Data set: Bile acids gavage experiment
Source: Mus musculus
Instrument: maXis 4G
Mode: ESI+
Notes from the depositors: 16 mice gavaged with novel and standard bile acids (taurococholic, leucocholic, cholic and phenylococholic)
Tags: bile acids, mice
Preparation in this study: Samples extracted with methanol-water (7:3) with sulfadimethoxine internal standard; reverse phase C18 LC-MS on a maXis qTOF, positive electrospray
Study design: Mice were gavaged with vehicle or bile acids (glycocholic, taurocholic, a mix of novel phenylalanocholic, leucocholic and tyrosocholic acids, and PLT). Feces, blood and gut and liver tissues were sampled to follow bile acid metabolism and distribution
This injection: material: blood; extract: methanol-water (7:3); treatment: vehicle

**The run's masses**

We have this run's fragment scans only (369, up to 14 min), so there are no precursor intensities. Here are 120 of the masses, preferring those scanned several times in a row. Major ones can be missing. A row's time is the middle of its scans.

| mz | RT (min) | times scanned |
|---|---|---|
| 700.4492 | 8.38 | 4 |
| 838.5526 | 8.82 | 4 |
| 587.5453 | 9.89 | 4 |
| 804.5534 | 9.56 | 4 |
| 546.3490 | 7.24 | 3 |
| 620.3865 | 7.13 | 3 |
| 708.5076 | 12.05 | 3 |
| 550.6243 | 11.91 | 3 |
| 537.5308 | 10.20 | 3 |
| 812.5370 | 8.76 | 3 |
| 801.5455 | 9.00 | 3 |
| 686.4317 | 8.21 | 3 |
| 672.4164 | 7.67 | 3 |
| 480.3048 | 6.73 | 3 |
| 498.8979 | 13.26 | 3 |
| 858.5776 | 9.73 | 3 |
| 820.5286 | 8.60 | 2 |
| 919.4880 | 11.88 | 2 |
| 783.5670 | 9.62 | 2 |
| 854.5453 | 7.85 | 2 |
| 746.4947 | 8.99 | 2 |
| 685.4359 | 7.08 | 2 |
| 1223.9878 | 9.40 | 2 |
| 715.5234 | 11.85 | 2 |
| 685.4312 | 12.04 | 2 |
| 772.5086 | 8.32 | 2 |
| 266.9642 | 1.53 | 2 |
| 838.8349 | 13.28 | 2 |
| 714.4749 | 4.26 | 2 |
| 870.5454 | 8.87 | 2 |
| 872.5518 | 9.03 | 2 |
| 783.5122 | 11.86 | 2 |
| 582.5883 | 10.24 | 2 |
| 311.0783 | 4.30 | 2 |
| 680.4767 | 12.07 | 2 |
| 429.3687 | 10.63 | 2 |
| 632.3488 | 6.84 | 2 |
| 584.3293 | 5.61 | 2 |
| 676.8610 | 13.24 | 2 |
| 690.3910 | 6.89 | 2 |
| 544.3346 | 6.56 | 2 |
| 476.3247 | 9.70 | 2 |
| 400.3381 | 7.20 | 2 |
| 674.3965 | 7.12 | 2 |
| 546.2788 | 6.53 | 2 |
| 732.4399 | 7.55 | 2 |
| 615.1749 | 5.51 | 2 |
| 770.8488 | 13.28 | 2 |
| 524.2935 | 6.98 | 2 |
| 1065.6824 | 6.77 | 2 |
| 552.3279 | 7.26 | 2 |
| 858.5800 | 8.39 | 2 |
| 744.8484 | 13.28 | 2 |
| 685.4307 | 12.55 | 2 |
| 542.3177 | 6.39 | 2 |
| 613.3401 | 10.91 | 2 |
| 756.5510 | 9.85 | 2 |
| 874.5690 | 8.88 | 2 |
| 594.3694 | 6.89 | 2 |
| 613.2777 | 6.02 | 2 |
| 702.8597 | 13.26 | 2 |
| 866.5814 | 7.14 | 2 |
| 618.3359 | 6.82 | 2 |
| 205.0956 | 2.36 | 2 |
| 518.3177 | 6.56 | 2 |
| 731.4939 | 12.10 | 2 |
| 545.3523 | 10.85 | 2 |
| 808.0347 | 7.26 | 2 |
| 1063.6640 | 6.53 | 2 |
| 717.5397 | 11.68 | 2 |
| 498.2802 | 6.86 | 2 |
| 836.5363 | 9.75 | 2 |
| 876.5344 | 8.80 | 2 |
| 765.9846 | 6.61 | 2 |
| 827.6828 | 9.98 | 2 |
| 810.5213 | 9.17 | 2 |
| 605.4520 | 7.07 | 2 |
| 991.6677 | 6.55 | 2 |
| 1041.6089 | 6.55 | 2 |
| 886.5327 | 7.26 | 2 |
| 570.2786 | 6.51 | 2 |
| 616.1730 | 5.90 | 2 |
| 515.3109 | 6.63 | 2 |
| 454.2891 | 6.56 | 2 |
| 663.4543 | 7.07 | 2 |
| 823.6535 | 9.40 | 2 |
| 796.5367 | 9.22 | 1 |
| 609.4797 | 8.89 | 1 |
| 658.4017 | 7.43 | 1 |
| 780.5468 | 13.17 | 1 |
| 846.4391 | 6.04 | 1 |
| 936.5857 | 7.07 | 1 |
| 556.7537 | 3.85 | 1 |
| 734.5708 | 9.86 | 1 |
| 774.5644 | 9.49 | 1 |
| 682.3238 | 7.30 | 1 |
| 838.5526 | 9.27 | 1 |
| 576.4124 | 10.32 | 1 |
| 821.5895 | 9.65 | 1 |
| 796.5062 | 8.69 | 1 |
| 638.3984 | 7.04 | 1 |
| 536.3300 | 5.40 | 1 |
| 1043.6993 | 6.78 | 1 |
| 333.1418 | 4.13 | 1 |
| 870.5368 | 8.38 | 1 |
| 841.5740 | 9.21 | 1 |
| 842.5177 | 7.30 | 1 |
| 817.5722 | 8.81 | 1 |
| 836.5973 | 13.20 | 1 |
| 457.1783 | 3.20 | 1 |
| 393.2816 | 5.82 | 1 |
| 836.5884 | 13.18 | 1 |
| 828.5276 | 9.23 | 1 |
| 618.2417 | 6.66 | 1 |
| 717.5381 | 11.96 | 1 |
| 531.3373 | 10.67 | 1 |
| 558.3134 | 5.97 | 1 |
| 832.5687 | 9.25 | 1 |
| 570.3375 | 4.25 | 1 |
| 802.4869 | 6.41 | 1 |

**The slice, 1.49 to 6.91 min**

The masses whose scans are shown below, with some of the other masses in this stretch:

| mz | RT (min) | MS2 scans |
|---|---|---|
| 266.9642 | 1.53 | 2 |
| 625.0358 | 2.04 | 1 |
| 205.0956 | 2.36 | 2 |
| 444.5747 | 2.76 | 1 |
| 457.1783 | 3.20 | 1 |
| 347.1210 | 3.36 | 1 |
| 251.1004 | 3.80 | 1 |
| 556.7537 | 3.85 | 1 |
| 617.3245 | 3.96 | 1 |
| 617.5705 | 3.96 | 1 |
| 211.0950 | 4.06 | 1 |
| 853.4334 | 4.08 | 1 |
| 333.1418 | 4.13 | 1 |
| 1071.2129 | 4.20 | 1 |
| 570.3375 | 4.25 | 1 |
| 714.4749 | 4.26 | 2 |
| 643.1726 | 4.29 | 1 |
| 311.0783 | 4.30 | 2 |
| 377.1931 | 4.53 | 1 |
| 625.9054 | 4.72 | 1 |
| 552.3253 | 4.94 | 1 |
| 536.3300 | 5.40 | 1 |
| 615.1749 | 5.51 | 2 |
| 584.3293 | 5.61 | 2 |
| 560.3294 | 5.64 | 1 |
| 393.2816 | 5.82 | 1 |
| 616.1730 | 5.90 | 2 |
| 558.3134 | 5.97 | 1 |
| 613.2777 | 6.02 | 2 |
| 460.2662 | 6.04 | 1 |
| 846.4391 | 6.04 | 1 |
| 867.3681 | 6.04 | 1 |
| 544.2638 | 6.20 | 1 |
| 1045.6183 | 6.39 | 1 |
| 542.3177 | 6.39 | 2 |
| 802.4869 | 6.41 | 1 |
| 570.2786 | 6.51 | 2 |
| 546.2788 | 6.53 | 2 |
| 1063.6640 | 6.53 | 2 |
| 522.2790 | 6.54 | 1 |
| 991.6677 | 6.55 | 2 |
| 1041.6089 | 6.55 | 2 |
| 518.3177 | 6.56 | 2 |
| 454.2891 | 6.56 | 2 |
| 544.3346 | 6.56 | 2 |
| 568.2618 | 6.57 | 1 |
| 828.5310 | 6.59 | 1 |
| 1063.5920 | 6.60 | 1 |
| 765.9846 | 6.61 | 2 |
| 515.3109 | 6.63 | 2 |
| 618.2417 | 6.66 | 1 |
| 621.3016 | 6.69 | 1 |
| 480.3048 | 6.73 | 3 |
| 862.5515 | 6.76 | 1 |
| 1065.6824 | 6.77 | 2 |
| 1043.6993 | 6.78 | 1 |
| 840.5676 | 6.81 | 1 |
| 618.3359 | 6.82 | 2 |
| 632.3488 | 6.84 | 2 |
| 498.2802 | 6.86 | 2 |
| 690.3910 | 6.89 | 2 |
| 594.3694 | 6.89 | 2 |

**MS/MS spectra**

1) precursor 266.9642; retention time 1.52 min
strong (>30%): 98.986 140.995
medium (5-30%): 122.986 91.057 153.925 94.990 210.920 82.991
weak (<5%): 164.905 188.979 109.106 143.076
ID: C3H9O10P2+; most likely C3H8O10P2 as [M+H]+. No structure assigned. Much of the strong signal is not assigned to this ion.

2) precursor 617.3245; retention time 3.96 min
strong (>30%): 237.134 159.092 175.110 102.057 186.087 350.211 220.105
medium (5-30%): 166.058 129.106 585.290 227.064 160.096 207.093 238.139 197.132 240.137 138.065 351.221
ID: Best ion formula, uncertain: C28H46N6NaO8+. This ion alone may not settle the call.
Assigned peaks:
138.065 C4H9N3NaO+
159.092 C10H11N2+
175.110 C10H16NaO+
186.087 C7H12N3O3+
197.132 C15H17+
207.093 C14H11N2+
351.221 C21H27N4O+

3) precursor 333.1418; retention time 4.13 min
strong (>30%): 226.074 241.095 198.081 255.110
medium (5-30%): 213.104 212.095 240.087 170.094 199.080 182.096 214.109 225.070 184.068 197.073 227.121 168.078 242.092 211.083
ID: Best ion formula, uncertain: C17H21N2O5+. The call may need more than this one scan.
Assigned peaks:
168.078 C9H12O3+•
182.096 C13H12N+
212.095 C13H12N2O+•
226.074 C13H10N2O2+•
240.087 C11H14NO5+ (C6H7N lost)
241.095 C11H15NO5+•
255.110 C12H17NO5+•

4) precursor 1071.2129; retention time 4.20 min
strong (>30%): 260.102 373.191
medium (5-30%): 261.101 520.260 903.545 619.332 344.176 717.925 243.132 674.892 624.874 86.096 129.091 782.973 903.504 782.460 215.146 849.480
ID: By mass alone: 86.096 C5H12N+. No formula scored well. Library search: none.

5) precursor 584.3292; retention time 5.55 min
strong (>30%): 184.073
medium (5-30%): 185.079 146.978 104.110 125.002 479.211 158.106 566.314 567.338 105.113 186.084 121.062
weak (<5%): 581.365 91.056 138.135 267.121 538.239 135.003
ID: Likely the lipid PC 22:5 (C30H50NO8P, [M+H]+).
Assigned peaks:
91.056 C7H7+
267.121 C14H19O5+

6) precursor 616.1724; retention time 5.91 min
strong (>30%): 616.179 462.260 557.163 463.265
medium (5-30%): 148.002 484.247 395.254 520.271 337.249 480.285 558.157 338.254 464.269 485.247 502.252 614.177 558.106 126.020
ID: By mass alone: 126.020 C5H4NO3+. No formula scored well. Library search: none.

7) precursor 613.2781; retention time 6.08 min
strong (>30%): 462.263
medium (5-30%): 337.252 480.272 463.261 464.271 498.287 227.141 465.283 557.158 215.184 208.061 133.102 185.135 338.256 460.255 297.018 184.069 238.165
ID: Best ion formula, uncertain: C26H49N2O10S2+.
Assigned peaks:
133.102 C10H13+
208.061 C10H10NO4+
215.184 C13H27S+
227.141 C11H19N2O3+
238.165 C10H24NO5+
463.261 C25H39N2O4S+
Chance of each structure for C26H45NO10S2 [M+NH4]+:
3-Sulfocholyltaurine, CC(CCC(=O)NCCS(=O)(=O)O)C1CCC2C3C(O)CC4CC(OS(=O)(=O)O)CCC4(C)C3CC(O)C12C, p=0.31
CC(CCC(=O)NCCS(=O)(=O)O)C1CCC2C3C(OS(=O)(=O)O)CC4CC(O)CCC4(C)C3CC(O)C12C, p=0.08
other, p=0.61

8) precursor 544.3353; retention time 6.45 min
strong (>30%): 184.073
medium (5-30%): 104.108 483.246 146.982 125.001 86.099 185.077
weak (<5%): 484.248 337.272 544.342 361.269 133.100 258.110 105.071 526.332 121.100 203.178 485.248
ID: Likely the lipid LPC 20:4 (C28H50NO7P, [M+H]+).
Assigned peaks:
104.108 C5H14NO+
125.001 C2H6O4P+
337.272 C21H37O3+
544.342 C28H51NO7P+ (precursor)

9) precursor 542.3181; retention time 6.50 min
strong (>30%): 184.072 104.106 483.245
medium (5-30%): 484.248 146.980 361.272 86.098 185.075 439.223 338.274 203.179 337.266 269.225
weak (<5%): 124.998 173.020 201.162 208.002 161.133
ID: Best ion formula, uncertain: C26H50NNaO7P+. Likely class: Glycerophospholipids.
Assigned peaks:
86.098 C5H12N+
104.106 C5H14NO+
439.223 C21H37NaO6P+
483.245 C23H41NaO7P+ (C3H9N lost)
484.248 C22H40NNaO7P+ (C4H10 lost)

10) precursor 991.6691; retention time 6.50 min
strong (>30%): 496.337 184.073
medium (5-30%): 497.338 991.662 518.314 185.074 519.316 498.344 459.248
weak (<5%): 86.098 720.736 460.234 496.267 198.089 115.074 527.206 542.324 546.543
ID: Ion formula C48H101N2O14P2+; adduct and structure open. Likely class: Glycerophospholipids.

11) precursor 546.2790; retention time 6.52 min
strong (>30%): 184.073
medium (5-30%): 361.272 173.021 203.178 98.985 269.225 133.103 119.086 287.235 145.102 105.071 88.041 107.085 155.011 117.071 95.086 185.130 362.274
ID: C26H45NO9P+; most likely C26H44NO9P as [M+H]+. No structure assigned. Likely class: Glycerophospholipids.
Assigned peaks:
95.086 C7H11+
98.985 H4O4P+
105.071 C8H9+
107.085 C8H11+
117.071 C9H9+
119.086 C9H11+
145.102 C11H13+
155.011 C3H8O5P+
173.021 C3H10O6P+
287.235 C20H31O+
361.272 C23H37O3+

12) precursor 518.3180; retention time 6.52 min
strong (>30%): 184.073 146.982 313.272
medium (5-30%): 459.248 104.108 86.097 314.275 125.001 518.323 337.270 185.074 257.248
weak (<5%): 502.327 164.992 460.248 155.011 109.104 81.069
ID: Ion formula C24H50NNaO7P+; adduct and structure open. Likely class: Glycerophospholipids.
Assigned peaks:
86.097 C5H12N+
104.108 C5H14NO+
146.982 C2H5NaO4P+
257.248 C16H33O2+
313.272 C19H37O3+
337.270 C19H38NaO3+
459.248 C21H41NaO7P+ (C3H9N lost)
518.323 C24H50NNaO7P+ (precursor)

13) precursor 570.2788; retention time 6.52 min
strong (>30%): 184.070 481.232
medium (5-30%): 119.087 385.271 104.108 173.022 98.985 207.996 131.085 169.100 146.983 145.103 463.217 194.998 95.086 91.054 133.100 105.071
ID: Best ion formula, uncertain: C28H45NO9P+. Likely class: Glycerophospholipids.
Assigned peaks:
91.054 C7H7+
95.086 C7H11+
98.985 H4O4P+
104.108 C5H14NO+
105.071 C8H9+
119.087 C9H11+
131.085 C10H11+
133.100 C10H13+
145.103 C11H13+
169.100 C6H18O3P+
173.022 C3H10O6P+

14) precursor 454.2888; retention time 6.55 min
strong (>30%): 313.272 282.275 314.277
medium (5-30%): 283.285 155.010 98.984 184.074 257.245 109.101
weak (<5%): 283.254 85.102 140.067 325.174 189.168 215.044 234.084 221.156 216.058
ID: Ion formula C21H45NO7P+; adduct and structure open. Likely class: Glycerophospholipids.
Assigned peaks:
85.102 C6H13+
98.984 H4O4P+
109.101 C8H13+
155.010 C3H8O5P+
221.156 C14H21O2+
313.272 C19H37O3+

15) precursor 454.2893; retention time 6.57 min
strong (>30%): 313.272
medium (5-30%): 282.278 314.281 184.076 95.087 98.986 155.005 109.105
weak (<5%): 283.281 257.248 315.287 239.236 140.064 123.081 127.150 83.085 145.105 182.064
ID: Ion formula C21H45NO7P+; adduct and structure open. Likely class: Glycerophospholipids.
Assigned peaks:
95.087 C7H11+
282.278 C18H36NO+
313.272 C19H37O3+

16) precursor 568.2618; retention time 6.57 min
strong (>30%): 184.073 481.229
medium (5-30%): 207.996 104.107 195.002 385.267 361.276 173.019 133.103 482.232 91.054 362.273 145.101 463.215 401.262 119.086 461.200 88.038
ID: Appears at about the same time as scan 11, and together they fit one molecule, C26H44NO9P, as [M+H]+ there and [M+Na]+ here. The ion is then C26H44NNaO9P+.
Assigned peaks:
91.054 C7H7+
104.107 C5H14NO+
119.086 C9H11+
145.101 C11H13+
195.002 C3H9NaO6P+
361.276 C23H37O3+

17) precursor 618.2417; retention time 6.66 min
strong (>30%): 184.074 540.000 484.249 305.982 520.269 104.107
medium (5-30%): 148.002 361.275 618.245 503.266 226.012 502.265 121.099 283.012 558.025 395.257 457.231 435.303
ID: Mass differences fit H3PO4 to 520.269. By mass alone: 104.107 C5H14NO+. Often a marker: 104.107 (choline); isomers are possible. No formula scored well. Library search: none.

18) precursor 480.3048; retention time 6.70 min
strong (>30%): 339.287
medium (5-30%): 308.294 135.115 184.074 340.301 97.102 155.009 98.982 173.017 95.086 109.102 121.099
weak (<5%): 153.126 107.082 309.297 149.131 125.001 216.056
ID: Ion formula C23H47NO7P+; adduct and structure open. A better scan would help confirm this.

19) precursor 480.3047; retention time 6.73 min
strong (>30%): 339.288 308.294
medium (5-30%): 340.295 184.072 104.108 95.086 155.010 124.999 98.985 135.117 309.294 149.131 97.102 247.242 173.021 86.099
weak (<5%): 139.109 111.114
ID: Ion formula C23H47NO7P+; adduct and structure open. Likely class: Glycerophospholipids. A better scan would help confirm this.
Assigned peaks:
95.086 C7H11+
97.102 C7H13+
98.985 H4O4P+
104.108 C5H14NO+
124.999 C2H6O4P+
135.117 C10H15+
155.010 C3H8O5P+
173.021 C3H10O6P+
247.242 C18H31+
308.294 C20H38NO+
339.288 C21H39O3+

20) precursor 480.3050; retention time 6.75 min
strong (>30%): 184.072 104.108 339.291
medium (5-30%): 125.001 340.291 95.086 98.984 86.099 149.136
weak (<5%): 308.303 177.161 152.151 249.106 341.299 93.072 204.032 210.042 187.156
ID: Ion formula C23H47NO7P+; adduct and structure open. Likely class: Glycerophospholipids.
Assigned peaks:
95.086 C7H11+
98.984 H4O4P+
104.108 C5H14NO+
125.001 C2H6O4P+
339.291 C21H39O3+

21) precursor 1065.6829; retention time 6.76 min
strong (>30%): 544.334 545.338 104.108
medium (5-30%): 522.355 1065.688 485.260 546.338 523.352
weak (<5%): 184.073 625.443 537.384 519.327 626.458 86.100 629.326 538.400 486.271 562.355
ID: Ion formula C52H104N2NaO14P2+; adduct and structure open. Much of the strong signal is not assigned to this ion.

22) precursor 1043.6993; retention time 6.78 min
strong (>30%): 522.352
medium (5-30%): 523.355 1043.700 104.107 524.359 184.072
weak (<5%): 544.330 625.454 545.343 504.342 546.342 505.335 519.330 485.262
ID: Ion formula C52H105N2O14P2+; adduct and structure open. Much of the strong signal is not assigned to this ion.

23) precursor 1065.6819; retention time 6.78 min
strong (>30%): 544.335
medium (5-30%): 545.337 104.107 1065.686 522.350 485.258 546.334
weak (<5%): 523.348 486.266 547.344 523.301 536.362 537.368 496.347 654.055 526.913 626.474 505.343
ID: Ion formula C52H104N2NaO14P2+; adduct and structure open. Much of the strong signal is not assigned to this ion.

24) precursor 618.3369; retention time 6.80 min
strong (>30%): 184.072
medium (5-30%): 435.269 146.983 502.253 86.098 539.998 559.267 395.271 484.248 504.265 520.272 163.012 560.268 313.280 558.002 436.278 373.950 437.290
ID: A weak lead: PC 22:4;O2, C30H52NO10P, [M+H]+.
Assigned peaks:
395.271 C23H40O3P+
437.290 C25H41O6+
484.248 C24H39NO7P+
559.267 C27H44O10P+ (C3H9N lost)

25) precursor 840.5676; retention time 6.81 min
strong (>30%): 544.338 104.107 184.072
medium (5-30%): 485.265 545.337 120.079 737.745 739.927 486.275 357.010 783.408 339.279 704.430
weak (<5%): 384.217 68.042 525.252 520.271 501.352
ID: A weak lead: PC 36:2;O2, C44H84NO10P, [M+Na]+. This ion alone may not settle the call.
Assigned peaks:
104.107 C5H14NO+
120.079 C6H11NNa+
520.271 C24H43NO9P+

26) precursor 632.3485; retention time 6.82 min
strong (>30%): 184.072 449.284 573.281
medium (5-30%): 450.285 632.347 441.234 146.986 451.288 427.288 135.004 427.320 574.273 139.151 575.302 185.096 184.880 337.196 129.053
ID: Ion formula C29H56NNaO10P+; adduct and structure open. Likely class: Glycerophospholipids.
Assigned peaks:
129.053 C4H10NaO3+
185.096 C13H13O+
449.284 C26H42O4P+
573.281 C26H47NaO10P+ (C3H9N lost)
574.273 C25H46NNaO10P+ (C4H10 lost)

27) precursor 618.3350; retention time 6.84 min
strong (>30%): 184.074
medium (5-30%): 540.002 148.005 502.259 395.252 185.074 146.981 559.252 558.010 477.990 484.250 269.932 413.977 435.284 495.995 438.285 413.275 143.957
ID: Best ion formula, uncertain: C30H53NO10P+. Likely class: Glycerophospholipids.
Assigned peaks:
146.981 C3HNO6+•
438.285 C24H40NO6+
484.250 C24H39NO7P+
502.259 C24H41NO8P+

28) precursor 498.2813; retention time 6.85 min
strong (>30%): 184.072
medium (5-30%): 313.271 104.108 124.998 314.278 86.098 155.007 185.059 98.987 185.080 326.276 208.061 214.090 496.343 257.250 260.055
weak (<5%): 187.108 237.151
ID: Best ion formula, uncertain: C22H45NO9P+. Likely class: Glycerophospholipids.
Assigned peaks:
86.098 C5H12N+
104.108 C5H14NO+
208.061 C10H10NO4+
237.151 C14H21O3+
257.250 C16H33O2+
Chance of each structure for C22H44NO9P [M+H]+:
CCCCCCC(=O)OC(COC(=O)CCCCCCO)COP(=O)([O-])OCC[N+](C)(C)C (in silico), p=0.05
CCCCCCC(=O)OCC(COP(=O)([O-])OCC[N+](C)(C)C)OC(=O)CCCCCCO (in silico), p=0.04
other, p=0.91

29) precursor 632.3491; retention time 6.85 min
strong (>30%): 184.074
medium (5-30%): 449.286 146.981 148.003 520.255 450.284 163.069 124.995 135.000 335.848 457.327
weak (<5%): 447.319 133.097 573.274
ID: Ion formula C29H56NNaO10P+; adduct and structure open. Likely class: Glycerophospholipids. This ion alone may not settle the call.
Assigned peaks:
146.981 C2H5NaO4P+
449.286 C24H42NaO6+
450.284 C23H41NNaO6+

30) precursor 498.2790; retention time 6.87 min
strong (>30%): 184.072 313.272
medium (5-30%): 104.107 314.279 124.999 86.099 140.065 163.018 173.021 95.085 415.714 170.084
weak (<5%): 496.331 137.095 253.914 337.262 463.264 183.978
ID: Best ion formula, uncertain: C22H45NO9P+. A better scan would help confirm this.

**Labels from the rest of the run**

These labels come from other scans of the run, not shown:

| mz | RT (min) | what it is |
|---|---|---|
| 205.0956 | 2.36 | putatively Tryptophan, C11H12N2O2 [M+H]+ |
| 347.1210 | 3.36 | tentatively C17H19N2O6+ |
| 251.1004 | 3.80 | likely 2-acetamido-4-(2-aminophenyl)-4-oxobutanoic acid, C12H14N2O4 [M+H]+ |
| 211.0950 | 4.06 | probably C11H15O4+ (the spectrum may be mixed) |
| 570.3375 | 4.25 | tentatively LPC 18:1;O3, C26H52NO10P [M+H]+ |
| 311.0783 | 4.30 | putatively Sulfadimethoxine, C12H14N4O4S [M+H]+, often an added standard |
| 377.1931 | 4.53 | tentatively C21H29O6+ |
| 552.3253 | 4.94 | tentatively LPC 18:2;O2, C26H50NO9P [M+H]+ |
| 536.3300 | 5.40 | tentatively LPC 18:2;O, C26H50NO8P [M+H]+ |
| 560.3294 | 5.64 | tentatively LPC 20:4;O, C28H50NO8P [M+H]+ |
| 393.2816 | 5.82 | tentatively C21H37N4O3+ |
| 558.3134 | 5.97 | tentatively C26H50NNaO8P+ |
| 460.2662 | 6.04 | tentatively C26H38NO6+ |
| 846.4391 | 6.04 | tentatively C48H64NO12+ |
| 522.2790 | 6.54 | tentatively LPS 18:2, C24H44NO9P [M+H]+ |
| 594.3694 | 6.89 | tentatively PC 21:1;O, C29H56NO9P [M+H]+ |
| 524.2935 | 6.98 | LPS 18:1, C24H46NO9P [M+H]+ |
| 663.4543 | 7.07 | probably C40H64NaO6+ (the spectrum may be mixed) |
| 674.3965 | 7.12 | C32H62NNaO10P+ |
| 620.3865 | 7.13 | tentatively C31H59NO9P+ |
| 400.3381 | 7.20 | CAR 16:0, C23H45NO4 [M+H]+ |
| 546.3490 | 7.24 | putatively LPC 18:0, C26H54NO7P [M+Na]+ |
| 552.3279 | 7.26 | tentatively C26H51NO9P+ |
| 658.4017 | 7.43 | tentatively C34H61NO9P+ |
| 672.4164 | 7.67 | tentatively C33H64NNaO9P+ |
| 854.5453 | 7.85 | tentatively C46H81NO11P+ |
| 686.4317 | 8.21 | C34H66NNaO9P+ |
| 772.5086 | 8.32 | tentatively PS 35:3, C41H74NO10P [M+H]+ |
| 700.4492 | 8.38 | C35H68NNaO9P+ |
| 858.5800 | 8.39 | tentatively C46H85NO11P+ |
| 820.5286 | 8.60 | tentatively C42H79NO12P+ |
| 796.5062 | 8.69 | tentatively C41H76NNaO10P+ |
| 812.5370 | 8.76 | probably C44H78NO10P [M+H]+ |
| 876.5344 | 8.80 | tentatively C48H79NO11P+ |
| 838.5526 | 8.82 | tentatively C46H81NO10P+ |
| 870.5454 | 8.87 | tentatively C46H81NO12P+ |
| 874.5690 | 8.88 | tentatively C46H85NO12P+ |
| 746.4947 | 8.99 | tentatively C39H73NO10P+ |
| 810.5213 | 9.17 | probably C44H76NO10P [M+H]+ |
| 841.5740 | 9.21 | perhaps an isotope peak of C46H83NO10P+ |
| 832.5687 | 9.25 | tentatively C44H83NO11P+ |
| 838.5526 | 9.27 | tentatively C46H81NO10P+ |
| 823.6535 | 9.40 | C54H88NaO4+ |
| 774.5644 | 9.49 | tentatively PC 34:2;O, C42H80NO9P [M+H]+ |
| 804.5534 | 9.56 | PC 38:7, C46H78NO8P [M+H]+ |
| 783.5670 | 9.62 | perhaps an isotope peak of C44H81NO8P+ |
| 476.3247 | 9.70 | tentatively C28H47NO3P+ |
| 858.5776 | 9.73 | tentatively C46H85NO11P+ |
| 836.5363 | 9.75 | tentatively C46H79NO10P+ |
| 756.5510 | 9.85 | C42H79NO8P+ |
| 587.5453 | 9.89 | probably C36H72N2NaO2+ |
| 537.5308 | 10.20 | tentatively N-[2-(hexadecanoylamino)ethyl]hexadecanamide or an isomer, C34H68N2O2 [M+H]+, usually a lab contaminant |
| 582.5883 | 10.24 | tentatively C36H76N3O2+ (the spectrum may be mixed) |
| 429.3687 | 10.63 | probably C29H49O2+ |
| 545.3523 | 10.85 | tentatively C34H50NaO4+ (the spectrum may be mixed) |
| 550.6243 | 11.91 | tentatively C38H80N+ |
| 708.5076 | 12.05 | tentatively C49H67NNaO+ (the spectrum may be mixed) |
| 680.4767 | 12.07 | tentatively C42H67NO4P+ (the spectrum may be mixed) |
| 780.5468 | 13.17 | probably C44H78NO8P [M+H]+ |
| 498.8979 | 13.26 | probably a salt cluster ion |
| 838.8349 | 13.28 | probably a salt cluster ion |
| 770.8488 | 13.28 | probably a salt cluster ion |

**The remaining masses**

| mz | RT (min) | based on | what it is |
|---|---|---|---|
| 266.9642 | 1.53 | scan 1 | probably C3H8O10P2 [M+H]+ (the spectrum may be mixed) |
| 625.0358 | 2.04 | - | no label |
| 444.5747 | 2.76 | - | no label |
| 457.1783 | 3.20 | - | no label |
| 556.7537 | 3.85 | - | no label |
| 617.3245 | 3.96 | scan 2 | tentatively C28H46N6NaO8+ |
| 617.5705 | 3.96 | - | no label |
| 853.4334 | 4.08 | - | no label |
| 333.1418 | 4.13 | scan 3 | tentatively C17H21N2O5+ |
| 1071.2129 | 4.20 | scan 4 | no label |
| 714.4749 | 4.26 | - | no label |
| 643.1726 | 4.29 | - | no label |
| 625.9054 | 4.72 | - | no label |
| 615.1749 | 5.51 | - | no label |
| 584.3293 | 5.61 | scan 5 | likely PC 22:5, C30H50NO8P [M+H]+ |
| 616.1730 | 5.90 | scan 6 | no label |
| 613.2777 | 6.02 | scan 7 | tentatively C26H49N2O10S2+ |
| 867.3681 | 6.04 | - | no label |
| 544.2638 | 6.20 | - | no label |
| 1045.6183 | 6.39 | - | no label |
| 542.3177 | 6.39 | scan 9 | tentatively C26H50NNaO7P+ |
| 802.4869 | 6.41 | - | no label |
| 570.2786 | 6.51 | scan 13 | tentatively C28H45NO9P+ |
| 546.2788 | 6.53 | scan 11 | probably C26H44NO9P [M+H]+ |
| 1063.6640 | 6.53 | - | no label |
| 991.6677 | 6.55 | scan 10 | C48H101N2O14P2+ |
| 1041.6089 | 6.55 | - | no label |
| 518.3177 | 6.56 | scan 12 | C24H50NNaO7P+ |
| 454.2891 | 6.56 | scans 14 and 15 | C21H45NO7P+ |
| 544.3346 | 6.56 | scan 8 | likely LPC 20:4, C28H50NO7P [M+H]+ |
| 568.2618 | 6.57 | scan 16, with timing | probably [M+Na]+ of the molecule that gives 546.2788 (C26H44NO9P) |
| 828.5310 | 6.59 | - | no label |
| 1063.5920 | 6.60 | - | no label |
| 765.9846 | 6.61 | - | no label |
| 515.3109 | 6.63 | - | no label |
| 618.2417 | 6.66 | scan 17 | no label |
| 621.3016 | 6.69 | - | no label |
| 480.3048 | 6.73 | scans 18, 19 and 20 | probably C23H47NO7P+ |
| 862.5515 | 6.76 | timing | probably [M+2Na-H]+ of the molecule that gives 840.5676 (tentatively PC 36:2;O2) |
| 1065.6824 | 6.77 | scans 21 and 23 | probably C52H104N2NaO14P2+ (the spectrum may be mixed) |
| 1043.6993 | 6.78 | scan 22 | probably C52H105N2O14P2+ (the spectrum may be mixed) |
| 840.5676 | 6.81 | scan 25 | tentatively PC 36:2;O2, C44H84NO10P [M+Na]+ |
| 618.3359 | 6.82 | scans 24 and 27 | tentatively PC 22:4;O2, C30H52NO10P [M+H]+ |
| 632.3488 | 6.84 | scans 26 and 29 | C29H56NNaO10P+ |
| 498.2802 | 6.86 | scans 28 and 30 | tentatively C22H45NO9P+ |
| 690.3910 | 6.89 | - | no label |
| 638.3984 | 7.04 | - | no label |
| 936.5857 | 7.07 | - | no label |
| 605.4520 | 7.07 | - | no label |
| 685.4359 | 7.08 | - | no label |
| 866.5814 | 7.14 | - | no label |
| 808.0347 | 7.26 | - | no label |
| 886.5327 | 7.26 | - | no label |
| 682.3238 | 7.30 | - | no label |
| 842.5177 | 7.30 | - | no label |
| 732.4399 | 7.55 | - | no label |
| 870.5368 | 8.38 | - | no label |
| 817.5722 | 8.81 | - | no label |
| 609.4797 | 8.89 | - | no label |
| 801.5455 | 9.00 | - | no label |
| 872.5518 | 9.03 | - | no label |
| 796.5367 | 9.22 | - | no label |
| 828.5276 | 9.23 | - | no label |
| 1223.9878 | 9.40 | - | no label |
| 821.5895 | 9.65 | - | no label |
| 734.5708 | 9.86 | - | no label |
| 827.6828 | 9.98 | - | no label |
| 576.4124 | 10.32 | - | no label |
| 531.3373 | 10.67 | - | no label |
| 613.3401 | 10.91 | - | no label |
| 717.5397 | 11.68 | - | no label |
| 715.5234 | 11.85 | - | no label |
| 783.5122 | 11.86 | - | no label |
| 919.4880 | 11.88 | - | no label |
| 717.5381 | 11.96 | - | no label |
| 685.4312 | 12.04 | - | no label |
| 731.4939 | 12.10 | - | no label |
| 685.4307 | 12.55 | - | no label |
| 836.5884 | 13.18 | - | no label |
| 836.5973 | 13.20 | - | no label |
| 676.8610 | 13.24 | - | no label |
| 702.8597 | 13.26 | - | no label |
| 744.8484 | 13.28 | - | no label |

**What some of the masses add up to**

- At 6.53 min, 2 masses probably come from one molecule, C26H44NO9P: 546.2788 [M+H]+ and 568.2618 [M+Na]+.
- At 6.81 min, 2 masses probably come from one molecule, tentatively PC 36:2;O2 (C44H84NO10P): 840.5676 [M+Na]+ and 862.5515 [M+2Na-H]+.